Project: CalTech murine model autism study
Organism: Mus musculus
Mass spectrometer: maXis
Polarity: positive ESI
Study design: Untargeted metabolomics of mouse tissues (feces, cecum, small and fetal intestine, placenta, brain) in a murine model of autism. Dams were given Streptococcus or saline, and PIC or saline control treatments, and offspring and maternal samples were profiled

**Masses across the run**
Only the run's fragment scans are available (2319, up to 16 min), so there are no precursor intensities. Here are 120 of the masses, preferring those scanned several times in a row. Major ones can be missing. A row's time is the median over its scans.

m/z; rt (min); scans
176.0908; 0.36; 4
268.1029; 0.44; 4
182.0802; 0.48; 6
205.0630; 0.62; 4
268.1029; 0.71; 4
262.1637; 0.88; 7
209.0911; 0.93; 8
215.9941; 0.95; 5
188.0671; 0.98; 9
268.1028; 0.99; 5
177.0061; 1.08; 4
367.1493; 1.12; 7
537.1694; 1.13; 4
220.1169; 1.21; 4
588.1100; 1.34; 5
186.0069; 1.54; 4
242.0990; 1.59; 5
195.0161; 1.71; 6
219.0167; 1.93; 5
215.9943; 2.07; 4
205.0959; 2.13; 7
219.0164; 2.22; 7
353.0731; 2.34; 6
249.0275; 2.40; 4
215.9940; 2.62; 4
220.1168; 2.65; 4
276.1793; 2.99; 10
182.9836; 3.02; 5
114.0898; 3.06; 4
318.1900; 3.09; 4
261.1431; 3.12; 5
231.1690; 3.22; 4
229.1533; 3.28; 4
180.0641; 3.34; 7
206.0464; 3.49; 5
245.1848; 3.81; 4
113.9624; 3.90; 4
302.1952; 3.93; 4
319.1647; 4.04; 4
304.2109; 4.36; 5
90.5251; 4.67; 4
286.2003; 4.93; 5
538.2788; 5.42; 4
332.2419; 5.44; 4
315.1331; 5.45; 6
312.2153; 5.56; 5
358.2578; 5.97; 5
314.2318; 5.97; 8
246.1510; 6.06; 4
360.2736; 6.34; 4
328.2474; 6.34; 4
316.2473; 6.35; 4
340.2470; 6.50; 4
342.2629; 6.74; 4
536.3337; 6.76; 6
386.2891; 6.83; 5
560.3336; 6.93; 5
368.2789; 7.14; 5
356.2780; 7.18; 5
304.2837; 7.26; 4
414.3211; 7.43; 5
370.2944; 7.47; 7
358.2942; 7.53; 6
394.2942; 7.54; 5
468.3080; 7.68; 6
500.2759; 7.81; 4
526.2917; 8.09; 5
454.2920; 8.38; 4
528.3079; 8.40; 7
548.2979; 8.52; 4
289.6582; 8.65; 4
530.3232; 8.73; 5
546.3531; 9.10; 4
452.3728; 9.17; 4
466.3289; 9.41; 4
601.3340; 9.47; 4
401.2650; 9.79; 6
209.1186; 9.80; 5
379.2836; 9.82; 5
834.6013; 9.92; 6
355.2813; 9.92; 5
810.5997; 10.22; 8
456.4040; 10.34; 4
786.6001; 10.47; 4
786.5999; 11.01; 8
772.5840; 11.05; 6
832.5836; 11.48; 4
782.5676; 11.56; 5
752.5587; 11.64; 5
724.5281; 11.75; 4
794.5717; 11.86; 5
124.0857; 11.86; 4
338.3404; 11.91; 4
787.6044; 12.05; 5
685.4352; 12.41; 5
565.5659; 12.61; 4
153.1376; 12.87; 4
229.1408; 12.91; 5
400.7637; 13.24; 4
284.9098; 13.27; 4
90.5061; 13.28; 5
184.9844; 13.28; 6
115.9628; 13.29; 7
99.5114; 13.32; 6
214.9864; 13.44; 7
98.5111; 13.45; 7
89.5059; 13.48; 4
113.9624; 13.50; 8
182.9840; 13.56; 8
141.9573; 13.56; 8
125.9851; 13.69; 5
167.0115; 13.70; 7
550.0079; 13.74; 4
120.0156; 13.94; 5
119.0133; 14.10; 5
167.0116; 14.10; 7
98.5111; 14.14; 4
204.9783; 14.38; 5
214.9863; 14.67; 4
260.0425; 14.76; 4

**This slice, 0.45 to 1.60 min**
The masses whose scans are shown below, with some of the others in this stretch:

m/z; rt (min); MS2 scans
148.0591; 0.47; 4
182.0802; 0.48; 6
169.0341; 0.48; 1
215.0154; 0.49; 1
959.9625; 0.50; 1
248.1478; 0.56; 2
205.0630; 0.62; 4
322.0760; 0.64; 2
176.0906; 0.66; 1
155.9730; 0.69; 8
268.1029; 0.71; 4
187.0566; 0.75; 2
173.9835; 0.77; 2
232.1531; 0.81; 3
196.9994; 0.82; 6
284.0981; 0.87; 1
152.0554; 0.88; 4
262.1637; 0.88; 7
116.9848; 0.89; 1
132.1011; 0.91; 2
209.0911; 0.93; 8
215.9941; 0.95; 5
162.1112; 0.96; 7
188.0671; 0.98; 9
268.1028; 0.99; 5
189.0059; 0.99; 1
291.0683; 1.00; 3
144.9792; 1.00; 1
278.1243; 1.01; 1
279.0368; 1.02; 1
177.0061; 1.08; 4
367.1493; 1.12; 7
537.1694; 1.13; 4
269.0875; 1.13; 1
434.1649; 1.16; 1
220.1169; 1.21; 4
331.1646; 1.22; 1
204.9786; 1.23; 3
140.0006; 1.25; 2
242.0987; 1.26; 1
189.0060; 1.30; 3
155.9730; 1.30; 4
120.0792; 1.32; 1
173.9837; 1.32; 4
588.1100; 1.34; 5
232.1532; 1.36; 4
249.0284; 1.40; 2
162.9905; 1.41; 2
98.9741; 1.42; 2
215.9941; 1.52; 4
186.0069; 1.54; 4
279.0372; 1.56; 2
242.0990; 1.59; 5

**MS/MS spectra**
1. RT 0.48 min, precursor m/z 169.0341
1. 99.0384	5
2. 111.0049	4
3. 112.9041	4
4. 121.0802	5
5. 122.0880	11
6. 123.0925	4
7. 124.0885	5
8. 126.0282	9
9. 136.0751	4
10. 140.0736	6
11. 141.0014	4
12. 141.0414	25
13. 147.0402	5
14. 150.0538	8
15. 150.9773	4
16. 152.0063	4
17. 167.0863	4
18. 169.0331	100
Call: Composition C5H5N4O3+; not identified further. This scan alone may not settle the call.

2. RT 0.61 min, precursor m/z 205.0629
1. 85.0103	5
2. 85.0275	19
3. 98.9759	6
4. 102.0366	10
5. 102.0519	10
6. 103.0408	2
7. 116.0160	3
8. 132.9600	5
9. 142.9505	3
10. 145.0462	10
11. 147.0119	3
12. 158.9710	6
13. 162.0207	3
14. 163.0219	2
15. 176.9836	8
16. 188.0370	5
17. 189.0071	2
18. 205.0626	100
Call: Composition C7H13N2O3S+; not identified further. This scan alone may not settle the call.

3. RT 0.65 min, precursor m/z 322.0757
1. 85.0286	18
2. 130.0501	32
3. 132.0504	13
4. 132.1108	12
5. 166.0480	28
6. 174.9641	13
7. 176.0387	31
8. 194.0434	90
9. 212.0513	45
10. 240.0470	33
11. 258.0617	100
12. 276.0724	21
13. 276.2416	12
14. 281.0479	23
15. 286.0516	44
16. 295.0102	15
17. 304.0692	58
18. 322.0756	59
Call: Best ion formula, uncertain: C11H16NO10+.

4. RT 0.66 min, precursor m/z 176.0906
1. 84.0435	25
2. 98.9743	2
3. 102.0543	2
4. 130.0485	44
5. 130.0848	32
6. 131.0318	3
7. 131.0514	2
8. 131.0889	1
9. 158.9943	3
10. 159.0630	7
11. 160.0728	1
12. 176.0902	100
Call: Likely Poly(gamma-ethyl L-glutamate), CCOC(=O)CCC(N)C(=O)O (C7H13NO4, [M+H]+). (p = 0.75). Likely class: Carboxylic acids and derivatives.
Peak assignments: 84.0435 C4H6NO+ (C3H8O3 lost); 130.0485 C5H8NO3+ (C2H6O lost); 130.0848 C6H12NO2+ (CH2O2 lost); 131.0318 C5H7O4+ (C2H7N lost); 159.0630 C7H11O4+ (NH3 lost); 176.0902 C7H14NO4+ (precursor)
Ranked candidates for C7H13NO4 [M+H]+: Poly(gamma-ethyl L-glutamate), CCOC(=O)CCC(N)C(=O)O, p=0.75; not listed, p=0.25

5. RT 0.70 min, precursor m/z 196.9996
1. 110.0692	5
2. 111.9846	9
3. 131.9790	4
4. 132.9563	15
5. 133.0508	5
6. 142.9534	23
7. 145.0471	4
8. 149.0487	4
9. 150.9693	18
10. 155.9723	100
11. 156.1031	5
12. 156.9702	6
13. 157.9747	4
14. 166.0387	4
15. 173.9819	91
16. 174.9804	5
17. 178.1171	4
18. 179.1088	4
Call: Likely inorganic or metal-containing ion. (p = 0.80)

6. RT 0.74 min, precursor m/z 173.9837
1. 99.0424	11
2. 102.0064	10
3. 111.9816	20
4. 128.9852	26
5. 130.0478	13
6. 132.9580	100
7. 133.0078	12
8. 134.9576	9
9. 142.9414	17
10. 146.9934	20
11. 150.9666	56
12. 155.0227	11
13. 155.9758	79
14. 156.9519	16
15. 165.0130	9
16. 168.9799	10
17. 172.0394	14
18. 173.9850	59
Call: Likely inorganic or metal-containing ion. This scan alone may not settle the call. (p = 0.78)

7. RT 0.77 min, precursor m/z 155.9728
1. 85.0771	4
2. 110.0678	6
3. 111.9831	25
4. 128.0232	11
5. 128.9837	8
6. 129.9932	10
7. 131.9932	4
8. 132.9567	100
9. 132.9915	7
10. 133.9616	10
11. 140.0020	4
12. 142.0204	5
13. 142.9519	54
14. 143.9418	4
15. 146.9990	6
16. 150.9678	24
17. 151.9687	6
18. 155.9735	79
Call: Likely inorganic or metal-containing ion. (p = 0.80)

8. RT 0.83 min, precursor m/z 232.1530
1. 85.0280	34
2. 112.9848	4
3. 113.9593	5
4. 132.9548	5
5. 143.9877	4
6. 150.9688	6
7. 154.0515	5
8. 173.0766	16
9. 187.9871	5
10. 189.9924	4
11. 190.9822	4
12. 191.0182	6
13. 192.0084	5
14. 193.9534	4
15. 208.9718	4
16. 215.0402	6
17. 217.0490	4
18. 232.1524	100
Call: Composition C11H22NO4+; not identified further.

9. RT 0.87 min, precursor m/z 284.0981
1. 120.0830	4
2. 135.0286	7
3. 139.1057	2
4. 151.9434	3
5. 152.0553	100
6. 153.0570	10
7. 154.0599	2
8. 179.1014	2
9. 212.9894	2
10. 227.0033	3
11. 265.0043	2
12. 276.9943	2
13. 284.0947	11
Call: Ion C10H14N5O5+, likely [M+H]+ of C10H13N5O5; structure open. This scan alone may not settle the call. (p = 0.91).
Peak assignments: 152.0553 C5H6N5O+; 284.0947 C10H14N5O5+ (precursor)
Ranked candidates for C10H13N5O5 [M+H]+: Guanosine, Nc1nc2c(ncn2C2OC(CO)C(O)C2O)c(=O)[nH]1, p=0.09; Nc1[nH]c(=O)nc2c1ncn2C1(O)C(O)COC1CO, p=0.03; not listed, p=0.88

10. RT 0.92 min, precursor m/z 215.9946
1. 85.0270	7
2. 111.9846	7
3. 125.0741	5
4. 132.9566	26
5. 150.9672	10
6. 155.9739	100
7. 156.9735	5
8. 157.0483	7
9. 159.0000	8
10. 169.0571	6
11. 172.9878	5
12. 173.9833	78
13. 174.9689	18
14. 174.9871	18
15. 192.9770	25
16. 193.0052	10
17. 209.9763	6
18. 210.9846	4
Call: Likely inorganic or metal-containing ion. (p = 0.80)

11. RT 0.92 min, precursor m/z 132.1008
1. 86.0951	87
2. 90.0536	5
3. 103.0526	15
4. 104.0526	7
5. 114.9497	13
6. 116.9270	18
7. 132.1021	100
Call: [M+H]+ of C6H13NO2; a weak lead is Leucine, CC(C)CC(N)C(=O)O or something close to it. (p = 0.57). Likely class: Carboxylic acids and derivatives.
Peak assignments: 86.0951 C5H12N+ (CH2O2 lost); 90.0536 C3H8NO2+ (C3H6 lost); 132.1021 C6H14NO2+ (precursor)

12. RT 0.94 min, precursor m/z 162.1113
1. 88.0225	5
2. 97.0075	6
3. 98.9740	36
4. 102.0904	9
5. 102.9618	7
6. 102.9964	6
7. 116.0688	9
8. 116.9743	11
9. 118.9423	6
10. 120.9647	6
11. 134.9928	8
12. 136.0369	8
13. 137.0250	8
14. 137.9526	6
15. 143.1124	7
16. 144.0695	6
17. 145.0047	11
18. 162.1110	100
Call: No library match. Formula: undetermined. Mass differences fit C2H6O to 116.0688, C2H4O2 to 102.0904. Fragments with one fitting formula: 116.0688 C5H10NO2+.

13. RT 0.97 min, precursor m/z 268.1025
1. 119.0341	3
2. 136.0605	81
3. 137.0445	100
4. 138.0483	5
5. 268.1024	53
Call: Likely Adenosine, Nc1ncnc2c1ncn2C1OC(CO)C(O)C1O (C10H13N5O4, [M+H]+). (p = 0.81). Likely class: Purine nucleosides.
Peak assignments: 136.0605 C5H6N5+ protonated adenine; 137.0445 C5H5N4O+; 268.1024 C10H14N5O4+ (precursor)
Ranked candidates for C10H13N5O4 [M+H]+: Adenosine, Nc1ncnc2c1ncn2C1OC(CO)C(O)C1O, p=0.81; not listed, p=0.19

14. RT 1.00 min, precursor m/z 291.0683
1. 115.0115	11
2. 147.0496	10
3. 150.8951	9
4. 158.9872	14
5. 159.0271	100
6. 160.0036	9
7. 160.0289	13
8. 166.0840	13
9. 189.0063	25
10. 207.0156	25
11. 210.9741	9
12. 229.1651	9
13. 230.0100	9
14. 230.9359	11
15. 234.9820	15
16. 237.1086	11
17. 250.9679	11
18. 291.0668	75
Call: Likely Inosine, O=c1nc[nH]c2c1ncn2C1OC(CO)C(O)C1O (C10H12N4O5, [M+Na]+). (p = 0.83). Likely class: Purine nucleosides. This ion alone may not settle the call.
Peak assignments: 166.0840 C9H12NO2+; 291.0668 C10H12N4NaO5+ (precursor)

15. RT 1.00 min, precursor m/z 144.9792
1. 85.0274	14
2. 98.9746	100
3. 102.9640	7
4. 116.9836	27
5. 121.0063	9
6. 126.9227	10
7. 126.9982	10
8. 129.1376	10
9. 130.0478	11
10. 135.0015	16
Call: Likely inorganic or metal-containing ion. (p = 0.80)

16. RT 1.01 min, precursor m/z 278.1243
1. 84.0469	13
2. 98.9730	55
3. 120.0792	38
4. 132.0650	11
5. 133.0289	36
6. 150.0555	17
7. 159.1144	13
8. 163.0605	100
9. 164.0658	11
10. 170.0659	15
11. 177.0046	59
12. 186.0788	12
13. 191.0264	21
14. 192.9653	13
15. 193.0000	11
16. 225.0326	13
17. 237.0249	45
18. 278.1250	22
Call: Tentatively Queuine, Nc1nc2[nH]cc(CNC3C=CC(O)C3O)c2c(=O)[nH]1 (C12H15N5O3, [M+H]+).

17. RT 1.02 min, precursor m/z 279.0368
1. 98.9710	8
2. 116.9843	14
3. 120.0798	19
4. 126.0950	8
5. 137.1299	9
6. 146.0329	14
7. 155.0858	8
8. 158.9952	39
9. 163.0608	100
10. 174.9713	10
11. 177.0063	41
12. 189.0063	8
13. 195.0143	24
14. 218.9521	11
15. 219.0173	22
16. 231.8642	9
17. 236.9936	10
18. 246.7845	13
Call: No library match. Formula: undetermined. Mass differences fit C6H10O5 to 116.9843.

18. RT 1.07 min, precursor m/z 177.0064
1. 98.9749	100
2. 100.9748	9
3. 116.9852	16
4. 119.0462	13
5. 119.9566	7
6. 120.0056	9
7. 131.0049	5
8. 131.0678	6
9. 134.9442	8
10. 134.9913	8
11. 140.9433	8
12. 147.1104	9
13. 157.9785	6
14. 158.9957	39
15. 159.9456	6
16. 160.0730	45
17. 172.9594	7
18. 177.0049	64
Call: Likely inorganic or metal-containing ion. This scan alone may not settle the call. (p = 0.78)

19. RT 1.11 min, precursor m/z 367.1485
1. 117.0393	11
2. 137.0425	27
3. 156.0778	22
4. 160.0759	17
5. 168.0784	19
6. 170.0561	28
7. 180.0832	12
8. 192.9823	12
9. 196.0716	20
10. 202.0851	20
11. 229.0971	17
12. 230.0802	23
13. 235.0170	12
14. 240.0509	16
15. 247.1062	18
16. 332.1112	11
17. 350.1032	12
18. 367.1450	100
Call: Best ion formula, uncertain: C17H23N2O7+. This scan alone may not settle the call.

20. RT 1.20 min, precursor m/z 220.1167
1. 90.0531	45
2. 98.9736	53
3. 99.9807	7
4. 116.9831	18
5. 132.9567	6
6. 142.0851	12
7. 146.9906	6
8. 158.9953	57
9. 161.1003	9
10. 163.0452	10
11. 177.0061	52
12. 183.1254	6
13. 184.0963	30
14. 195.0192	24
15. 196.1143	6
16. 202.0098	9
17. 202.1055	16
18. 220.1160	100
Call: Composition C9H18NO5+; not identified further.

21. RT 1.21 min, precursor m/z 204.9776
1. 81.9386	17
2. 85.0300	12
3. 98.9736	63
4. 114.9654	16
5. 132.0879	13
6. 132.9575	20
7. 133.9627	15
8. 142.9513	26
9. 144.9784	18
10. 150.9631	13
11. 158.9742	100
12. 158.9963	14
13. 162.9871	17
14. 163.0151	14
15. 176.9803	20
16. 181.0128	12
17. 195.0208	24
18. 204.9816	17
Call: Likely inorganic or metal-containing ion. This scan alone may not settle the call. (p = 0.78)

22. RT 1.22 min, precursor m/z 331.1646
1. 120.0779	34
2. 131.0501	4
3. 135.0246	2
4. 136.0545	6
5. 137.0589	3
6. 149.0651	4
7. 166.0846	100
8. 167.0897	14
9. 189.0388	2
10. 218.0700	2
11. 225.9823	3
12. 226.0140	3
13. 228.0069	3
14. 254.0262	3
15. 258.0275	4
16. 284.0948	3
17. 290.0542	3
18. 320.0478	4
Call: The ion at 166.0846 would be the monomer if this is a proton-bound dimer. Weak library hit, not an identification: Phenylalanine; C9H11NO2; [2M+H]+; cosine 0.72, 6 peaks. Formula: undetermined.

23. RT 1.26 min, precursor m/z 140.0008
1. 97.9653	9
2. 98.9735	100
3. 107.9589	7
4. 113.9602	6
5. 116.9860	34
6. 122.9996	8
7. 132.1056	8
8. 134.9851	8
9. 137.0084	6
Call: Likely inorganic or metal-containing ion. (p = 0.80)

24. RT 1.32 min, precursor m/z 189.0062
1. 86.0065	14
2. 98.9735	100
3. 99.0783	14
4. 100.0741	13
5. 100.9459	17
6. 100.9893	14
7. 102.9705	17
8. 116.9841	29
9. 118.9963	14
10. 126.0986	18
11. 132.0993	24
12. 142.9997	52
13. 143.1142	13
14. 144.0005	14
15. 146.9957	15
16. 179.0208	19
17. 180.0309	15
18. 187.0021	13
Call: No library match. Formula: undetermined. Mass differences fit C2H2O to 146.9957, CH2O2 to 142.9997.

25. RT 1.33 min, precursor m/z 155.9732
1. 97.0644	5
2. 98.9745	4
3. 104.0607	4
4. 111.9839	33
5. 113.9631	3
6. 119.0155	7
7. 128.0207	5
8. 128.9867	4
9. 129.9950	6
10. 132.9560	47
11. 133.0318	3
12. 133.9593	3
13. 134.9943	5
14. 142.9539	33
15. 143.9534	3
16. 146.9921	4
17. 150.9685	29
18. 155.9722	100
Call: Likely inorganic or metal-containing ion. (p = 0.80)

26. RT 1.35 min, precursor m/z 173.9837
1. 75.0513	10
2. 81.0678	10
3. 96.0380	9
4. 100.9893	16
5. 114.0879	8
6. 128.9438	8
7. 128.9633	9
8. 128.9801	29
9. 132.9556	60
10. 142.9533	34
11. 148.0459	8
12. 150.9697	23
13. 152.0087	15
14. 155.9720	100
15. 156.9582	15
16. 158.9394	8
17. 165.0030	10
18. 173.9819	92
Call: Likely inorganic or metal-containing ion. This scan alone may not settle the call. (p = 0.73)

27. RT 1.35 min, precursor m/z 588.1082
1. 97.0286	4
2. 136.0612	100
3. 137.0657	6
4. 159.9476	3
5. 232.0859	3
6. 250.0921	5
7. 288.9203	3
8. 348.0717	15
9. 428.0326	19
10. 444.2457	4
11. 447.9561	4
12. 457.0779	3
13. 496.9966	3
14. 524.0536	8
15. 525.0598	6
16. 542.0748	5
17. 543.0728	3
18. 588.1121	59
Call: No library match. Formula: undetermined.

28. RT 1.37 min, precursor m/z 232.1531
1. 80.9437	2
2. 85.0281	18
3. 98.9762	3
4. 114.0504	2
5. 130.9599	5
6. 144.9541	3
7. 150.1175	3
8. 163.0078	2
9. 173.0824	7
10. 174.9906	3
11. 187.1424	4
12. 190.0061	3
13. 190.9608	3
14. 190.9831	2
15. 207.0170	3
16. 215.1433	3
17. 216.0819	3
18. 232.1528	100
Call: Best ion formula, uncertain: C11H22NO4+.

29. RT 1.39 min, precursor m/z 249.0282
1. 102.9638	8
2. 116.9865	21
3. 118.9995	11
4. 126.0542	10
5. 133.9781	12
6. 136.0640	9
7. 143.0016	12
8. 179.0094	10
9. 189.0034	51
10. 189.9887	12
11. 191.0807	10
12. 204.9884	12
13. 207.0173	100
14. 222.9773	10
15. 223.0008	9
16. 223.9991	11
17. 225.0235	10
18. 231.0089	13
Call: Best ion formula, uncertain: C6H9N4O5S+. (p = 0.60).
Peak assignments: 204.9884 C5H5N2O5S+ (CH4N2 lost); 207.0173 C4H7N4O4S+ (C2H2O lost)

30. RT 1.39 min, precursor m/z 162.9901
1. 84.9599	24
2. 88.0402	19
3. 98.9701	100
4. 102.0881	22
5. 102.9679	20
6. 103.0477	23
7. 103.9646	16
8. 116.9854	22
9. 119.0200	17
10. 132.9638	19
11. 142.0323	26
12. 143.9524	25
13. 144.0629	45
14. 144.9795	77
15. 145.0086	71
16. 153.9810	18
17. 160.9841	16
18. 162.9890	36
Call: Likely inorganic or metal-containing ion. This scan alone may not settle the call. (p = 0.75)

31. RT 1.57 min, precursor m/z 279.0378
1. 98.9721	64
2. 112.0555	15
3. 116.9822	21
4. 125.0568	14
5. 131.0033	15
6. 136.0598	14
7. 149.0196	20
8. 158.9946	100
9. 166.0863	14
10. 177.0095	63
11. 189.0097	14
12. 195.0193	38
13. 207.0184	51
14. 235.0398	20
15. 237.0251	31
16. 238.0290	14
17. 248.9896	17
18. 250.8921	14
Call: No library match. Formula: undetermined. Mass differences fit C2H2O to 237.0251.

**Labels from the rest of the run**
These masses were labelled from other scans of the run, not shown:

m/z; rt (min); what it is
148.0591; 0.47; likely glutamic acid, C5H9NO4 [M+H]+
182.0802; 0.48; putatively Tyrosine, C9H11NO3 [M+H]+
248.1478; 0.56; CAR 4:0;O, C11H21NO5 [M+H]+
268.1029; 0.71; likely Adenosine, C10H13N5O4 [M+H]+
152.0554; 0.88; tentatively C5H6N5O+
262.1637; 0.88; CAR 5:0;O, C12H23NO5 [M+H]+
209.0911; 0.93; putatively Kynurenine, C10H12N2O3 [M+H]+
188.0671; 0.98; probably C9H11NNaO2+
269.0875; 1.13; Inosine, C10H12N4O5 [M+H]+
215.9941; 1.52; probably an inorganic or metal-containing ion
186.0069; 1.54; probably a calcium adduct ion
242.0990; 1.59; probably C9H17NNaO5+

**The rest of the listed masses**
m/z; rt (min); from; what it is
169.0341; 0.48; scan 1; probably C5H5N4O3+
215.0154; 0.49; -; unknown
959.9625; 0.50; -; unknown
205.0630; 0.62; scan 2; probably C7H13N2O3S+
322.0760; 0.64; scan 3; tentatively C11H16NO10+
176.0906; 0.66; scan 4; likely Poly(gamma-ethyl L-glutamate), C7H13NO4 [M+H]+
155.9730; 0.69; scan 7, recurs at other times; probably an inorganic or metal-containing ion (perhaps background, or a peak's tail)
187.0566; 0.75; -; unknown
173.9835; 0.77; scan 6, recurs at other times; probably an inorganic or metal-containing ion (perhaps background, or a peak's tail)
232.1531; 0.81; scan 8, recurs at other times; probably C11H22NO4+ (perhaps background, or a peak's tail)
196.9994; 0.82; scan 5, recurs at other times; probably an inorganic or metal-containing ion (perhaps background, or a peak's tail)
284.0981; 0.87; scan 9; probably C10H13N5O5 [M+H]+
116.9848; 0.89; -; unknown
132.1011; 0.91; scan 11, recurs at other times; tentatively Leucine or an isomer, C6H13NO2 [M+H]+ (perhaps background, or a peak's tail)
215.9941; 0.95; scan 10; probably an inorganic or metal-containing ion
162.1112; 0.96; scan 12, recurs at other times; unknown (perhaps background, or a peak's tail)
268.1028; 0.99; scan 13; likely Adenosine, C10H13N5O4 [M+H]+
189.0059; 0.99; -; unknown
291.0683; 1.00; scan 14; likely Inosine, C10H12N4O5 [M+Na]+
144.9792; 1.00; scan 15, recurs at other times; probably an inorganic or metal-containing ion (perhaps background, or a peak's tail)
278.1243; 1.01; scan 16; tentatively Queuine, C12H15N5O3 [M+H]+
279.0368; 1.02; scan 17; unknown
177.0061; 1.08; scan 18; probably an inorganic or metal-containing ion
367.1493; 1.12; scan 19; tentatively C17H23N2O7+
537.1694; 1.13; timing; probably [2M+H]+ of the molecule that gives 269.0875 (Inosine)
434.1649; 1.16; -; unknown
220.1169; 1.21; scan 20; probably C9H18NO5+
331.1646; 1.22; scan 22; unknown
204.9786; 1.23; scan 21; probably an inorganic or metal-containing ion
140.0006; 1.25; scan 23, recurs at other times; probably an inorganic or metal-containing ion (perhaps background, or a peak's tail)
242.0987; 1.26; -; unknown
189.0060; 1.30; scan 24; unknown
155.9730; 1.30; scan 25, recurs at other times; probably an inorganic or metal-containing ion (perhaps background, or a peak's tail)
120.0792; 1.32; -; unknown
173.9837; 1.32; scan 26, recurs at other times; probably an inorganic or metal-containing ion (perhaps background, or a peak's tail)
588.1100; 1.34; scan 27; unknown
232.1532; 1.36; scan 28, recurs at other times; tentatively C11H22NO4+ (perhaps background, or a peak's tail)
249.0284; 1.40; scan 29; tentatively C6H9N4O5S+
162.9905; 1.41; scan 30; probably an inorganic or metal-containing ion
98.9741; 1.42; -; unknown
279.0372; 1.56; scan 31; unknown

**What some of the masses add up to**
- At 1.13 min, 2 masses probably come from one molecule, Inosine (C10H12N4O5): 269.0875 [M+H]+ and 537.1694 [2M+H]+.